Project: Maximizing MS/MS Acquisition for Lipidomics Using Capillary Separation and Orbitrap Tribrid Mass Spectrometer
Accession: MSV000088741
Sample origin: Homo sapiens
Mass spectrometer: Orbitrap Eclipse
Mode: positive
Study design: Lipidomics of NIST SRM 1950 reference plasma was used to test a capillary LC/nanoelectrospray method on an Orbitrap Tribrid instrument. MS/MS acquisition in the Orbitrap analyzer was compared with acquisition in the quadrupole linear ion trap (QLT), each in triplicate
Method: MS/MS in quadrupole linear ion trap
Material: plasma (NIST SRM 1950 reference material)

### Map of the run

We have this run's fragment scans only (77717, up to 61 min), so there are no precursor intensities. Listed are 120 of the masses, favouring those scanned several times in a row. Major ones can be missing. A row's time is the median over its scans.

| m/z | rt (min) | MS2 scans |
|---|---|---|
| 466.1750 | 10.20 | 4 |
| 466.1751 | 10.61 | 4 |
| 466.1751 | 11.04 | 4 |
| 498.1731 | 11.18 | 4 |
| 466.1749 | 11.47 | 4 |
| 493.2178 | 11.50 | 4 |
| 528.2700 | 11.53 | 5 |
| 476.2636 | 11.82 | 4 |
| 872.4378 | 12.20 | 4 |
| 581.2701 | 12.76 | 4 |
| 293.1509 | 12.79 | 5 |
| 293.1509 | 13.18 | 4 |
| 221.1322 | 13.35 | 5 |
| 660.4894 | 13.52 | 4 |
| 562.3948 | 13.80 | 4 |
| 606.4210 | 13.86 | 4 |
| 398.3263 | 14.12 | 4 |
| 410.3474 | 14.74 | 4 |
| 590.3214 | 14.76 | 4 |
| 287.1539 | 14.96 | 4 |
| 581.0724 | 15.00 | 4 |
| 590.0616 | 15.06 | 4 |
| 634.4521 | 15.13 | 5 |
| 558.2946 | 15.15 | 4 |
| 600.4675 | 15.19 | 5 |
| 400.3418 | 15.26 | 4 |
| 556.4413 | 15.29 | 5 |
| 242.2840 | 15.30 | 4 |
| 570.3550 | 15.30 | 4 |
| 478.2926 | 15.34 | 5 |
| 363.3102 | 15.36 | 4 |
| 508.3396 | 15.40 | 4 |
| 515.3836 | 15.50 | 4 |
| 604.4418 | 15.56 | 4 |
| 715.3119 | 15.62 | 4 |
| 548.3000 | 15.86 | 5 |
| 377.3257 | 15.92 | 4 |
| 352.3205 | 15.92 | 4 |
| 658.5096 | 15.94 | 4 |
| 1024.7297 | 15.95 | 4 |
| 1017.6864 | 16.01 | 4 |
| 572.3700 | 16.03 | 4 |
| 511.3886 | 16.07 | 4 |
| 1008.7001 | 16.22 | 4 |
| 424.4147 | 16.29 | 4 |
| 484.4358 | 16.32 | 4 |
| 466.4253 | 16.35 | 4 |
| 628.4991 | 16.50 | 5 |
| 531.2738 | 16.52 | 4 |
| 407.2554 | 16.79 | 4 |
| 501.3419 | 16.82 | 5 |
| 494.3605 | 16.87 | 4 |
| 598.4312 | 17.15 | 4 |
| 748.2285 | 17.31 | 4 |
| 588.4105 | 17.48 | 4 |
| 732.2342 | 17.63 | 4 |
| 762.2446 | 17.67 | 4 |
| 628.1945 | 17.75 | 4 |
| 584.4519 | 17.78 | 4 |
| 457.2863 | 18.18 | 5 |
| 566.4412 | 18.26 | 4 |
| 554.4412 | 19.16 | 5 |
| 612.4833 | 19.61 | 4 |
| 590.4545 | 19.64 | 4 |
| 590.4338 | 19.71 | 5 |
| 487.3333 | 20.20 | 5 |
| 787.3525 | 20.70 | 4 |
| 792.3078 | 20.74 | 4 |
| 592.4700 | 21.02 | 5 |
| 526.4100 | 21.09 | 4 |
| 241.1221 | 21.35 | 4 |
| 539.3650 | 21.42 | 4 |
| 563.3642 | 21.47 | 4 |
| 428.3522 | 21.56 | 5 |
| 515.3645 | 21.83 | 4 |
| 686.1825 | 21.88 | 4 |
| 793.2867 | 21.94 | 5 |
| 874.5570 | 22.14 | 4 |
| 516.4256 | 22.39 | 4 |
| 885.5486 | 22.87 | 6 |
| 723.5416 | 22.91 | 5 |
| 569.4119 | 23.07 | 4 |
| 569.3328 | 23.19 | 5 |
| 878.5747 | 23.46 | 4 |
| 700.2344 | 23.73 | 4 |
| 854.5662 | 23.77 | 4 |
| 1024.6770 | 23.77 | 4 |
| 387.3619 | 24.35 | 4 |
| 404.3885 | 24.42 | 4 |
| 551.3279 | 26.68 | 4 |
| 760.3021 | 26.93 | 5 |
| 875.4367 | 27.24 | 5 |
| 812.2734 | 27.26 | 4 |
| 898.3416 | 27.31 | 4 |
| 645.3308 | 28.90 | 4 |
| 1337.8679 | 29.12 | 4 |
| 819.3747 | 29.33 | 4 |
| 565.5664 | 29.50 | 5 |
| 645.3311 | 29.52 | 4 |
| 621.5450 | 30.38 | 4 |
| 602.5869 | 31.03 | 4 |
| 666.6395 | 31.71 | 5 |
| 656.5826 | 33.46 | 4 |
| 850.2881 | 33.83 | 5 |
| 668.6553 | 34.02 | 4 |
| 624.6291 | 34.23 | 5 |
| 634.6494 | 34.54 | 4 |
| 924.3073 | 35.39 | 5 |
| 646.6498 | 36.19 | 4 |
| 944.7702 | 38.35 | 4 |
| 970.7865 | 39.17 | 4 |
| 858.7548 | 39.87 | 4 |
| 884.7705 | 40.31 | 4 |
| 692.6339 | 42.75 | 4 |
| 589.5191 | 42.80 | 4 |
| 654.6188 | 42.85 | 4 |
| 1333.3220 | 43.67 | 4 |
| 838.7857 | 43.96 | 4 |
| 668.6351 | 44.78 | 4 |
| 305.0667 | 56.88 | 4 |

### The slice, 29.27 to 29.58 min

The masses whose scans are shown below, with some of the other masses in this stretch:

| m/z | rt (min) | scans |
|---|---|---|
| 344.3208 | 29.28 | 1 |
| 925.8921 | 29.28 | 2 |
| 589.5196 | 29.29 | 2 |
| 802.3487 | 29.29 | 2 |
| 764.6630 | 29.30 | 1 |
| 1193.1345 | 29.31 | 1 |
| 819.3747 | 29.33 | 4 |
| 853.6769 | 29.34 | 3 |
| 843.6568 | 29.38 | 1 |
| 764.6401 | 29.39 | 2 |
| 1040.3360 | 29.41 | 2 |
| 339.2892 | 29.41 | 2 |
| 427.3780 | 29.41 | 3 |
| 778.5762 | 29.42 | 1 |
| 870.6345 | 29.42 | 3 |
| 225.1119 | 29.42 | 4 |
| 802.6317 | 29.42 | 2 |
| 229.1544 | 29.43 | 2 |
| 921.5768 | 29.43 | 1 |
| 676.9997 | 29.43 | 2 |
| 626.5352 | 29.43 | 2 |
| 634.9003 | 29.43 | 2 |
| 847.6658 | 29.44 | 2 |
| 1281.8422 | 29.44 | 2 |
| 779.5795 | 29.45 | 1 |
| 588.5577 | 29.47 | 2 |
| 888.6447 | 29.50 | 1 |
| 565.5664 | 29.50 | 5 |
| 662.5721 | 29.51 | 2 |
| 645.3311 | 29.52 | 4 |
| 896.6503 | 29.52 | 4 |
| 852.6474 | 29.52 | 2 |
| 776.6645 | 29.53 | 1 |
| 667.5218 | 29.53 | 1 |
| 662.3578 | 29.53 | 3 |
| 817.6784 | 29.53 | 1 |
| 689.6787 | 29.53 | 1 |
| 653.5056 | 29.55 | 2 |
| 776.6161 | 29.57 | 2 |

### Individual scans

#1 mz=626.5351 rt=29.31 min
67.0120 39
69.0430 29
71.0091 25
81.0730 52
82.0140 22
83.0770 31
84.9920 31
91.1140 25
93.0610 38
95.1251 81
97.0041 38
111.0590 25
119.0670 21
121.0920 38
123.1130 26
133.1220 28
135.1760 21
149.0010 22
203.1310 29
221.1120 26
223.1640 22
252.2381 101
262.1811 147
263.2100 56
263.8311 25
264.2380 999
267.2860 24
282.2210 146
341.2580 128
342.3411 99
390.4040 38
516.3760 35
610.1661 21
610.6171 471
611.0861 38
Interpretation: Best ion formula, uncertain: C37H72NO6+. Much of the strong signal is not assigned to this ion.

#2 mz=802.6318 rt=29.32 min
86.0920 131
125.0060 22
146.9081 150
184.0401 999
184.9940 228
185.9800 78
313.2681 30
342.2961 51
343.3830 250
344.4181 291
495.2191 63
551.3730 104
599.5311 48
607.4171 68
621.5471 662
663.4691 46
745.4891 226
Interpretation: Best ion formula, uncertain: C45H89NO8P+. A better scan would help confirm this.

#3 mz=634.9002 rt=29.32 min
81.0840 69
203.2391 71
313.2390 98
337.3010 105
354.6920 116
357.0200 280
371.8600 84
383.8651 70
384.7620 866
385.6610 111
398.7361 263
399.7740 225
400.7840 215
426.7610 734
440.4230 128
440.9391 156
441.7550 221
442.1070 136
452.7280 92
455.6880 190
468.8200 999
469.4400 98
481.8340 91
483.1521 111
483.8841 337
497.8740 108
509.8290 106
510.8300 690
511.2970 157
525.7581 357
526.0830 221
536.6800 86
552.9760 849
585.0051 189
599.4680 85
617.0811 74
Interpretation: Likely inorganic or metal-containing ion. (p = 0.65)

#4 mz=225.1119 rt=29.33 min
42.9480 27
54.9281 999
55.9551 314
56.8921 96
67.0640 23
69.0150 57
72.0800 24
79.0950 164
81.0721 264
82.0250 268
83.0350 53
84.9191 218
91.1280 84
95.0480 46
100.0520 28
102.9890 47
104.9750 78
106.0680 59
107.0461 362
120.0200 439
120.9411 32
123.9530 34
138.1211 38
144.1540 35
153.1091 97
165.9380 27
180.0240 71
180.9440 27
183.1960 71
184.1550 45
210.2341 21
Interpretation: The ion is C12H17O4+. A better scan would help confirm this. Much of the strong signal is not assigned to this ion.

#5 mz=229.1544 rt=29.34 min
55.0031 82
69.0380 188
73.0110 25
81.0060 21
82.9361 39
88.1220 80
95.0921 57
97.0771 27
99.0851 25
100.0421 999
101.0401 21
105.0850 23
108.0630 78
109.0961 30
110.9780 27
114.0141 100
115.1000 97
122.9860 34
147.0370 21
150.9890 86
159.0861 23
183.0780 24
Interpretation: Best ion formula, uncertain: C11H21N2O3+. A better scan would help confirm this. Much of the strong signal is not assigned to this ion.

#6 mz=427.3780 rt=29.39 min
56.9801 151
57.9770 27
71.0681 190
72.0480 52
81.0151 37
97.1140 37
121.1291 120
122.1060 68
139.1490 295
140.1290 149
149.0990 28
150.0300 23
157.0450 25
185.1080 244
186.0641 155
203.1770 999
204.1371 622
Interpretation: The ion is C26H51O4+. A better scan would help confirm this. Much of the strong signal is not assigned to this ion.

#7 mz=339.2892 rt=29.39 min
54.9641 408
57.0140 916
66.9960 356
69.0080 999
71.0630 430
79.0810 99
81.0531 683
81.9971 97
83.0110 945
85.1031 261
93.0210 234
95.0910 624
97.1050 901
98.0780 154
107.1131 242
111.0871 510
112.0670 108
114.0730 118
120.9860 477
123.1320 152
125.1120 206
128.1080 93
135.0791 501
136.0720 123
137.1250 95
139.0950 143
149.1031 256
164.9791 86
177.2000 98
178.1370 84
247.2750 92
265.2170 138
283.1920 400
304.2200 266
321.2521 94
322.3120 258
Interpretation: No confident formula. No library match.

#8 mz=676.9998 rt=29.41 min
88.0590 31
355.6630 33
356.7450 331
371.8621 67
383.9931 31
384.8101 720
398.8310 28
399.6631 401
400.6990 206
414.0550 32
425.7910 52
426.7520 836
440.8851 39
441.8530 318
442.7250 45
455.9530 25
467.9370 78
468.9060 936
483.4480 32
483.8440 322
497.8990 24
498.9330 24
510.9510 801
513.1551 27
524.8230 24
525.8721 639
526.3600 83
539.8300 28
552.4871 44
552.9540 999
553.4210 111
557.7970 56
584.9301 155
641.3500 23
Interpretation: Likely inorganic or metal-containing ion. (p = 0.65)

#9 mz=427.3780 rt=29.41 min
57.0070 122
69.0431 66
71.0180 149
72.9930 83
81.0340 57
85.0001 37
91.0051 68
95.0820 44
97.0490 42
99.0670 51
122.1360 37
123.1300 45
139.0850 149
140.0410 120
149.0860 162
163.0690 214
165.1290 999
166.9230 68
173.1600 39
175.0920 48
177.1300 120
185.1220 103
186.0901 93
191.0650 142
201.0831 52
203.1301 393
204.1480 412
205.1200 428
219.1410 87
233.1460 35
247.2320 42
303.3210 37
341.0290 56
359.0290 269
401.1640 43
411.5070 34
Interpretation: The ion is C26H51O4+. A better scan would help confirm this. Much of the strong signal is not assigned to this ion.

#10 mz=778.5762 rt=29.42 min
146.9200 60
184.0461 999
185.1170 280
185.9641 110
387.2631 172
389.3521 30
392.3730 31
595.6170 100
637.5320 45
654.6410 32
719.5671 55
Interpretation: Best ion formula, uncertain: C45H81NO7P+. A better scan would help confirm this.

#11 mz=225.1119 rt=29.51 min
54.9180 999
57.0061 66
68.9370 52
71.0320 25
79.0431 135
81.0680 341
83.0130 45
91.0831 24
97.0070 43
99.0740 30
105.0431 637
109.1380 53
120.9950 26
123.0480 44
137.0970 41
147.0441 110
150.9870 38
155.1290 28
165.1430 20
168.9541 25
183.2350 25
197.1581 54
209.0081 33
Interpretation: The ion is C12H17O4+. A better scan would help confirm this.

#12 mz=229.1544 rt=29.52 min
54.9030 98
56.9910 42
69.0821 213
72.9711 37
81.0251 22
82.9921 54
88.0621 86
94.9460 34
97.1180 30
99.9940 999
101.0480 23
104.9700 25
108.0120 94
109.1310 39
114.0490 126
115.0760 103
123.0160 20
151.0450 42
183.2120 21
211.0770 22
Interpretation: Best ion formula, uncertain: C11H21N2O3+. A better scan would help confirm this. Much of the strong signal is not assigned to this ion.

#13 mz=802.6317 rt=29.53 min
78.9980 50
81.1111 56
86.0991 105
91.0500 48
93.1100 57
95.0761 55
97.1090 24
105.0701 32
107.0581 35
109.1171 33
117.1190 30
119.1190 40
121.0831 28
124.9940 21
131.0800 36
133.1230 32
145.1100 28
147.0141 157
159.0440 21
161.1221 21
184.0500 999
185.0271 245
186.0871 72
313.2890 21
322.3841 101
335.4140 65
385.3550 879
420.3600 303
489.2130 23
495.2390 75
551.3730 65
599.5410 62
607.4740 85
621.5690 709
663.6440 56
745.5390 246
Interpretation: The ion is C45H89NO8P+. (p = 0.94) Class: Glycerophospholipids. A better scan would help confirm this.

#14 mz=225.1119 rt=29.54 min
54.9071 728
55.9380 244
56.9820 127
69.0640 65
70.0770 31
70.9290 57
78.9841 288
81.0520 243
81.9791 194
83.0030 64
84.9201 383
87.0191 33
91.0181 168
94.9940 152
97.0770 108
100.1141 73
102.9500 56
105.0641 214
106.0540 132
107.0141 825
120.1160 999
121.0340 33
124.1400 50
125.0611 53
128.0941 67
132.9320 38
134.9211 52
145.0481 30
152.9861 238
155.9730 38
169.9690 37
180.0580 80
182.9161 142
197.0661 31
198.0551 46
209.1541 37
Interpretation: The ion is C12H17O4+. A better scan would help confirm this. Much of the strong signal is not assigned to this ion.

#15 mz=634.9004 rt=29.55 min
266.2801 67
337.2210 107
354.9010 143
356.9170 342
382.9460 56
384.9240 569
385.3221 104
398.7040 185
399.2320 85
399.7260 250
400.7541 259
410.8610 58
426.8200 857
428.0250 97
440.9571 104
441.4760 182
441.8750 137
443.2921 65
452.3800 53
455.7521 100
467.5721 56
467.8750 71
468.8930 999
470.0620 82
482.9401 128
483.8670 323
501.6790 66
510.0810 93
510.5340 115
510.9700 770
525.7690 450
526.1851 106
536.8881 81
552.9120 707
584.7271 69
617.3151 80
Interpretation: Likely inorganic or metal-containing ion. (p = 0.65)

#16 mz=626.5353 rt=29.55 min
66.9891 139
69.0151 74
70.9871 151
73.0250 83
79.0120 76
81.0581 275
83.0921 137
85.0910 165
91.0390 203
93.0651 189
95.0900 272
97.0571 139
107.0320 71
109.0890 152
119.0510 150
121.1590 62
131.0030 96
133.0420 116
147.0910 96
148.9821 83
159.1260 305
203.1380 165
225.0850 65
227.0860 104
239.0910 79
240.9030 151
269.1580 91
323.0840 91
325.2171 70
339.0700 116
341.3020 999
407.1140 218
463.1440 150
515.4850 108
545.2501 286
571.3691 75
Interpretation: No confident formula. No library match.

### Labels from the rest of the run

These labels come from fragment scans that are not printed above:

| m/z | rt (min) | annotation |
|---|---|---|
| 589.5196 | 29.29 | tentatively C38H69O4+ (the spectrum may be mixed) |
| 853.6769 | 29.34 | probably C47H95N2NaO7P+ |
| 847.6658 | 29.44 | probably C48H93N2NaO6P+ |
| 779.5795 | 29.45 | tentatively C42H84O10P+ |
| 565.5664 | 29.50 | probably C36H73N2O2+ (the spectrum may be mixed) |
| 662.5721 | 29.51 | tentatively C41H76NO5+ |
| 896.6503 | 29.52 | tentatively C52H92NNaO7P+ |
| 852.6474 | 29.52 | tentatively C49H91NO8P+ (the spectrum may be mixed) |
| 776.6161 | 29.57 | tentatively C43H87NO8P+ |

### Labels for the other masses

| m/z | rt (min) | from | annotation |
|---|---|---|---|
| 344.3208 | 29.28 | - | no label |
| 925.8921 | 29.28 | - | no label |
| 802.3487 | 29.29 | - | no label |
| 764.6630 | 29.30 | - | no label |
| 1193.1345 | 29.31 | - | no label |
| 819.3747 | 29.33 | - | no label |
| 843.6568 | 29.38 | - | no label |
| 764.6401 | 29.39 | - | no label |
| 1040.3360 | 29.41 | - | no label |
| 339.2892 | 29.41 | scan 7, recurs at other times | no label (perhaps background, or a peak's tail) |
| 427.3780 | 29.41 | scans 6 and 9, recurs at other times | probably C26H51O4+ (the spectrum may be mixed) (perhaps background, or a peak's tail) |
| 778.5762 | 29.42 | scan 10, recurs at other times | tentatively C45H81NO7P+ (perhaps background, or a peak's tail) |
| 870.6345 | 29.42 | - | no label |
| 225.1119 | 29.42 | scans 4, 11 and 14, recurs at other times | probably C12H17O4+ (the spectrum may be mixed) (perhaps background, or a peak's tail) |
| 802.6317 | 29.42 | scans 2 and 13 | tentatively C45H89NO8P+ |
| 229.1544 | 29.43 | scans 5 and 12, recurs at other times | tentatively C11H21N2O3+ (the spectrum may be mixed) (perhaps background, or a peak's tail) |
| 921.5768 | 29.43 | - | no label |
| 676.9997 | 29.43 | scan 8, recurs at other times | probably an inorganic or metal-containing ion (perhaps background, or a peak's tail) |
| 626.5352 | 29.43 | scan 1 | tentatively C37H72NO6+ (the spectrum may be mixed) |
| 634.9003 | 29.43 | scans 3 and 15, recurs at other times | probably an inorganic or metal-containing ion (perhaps background, or a peak's tail) |
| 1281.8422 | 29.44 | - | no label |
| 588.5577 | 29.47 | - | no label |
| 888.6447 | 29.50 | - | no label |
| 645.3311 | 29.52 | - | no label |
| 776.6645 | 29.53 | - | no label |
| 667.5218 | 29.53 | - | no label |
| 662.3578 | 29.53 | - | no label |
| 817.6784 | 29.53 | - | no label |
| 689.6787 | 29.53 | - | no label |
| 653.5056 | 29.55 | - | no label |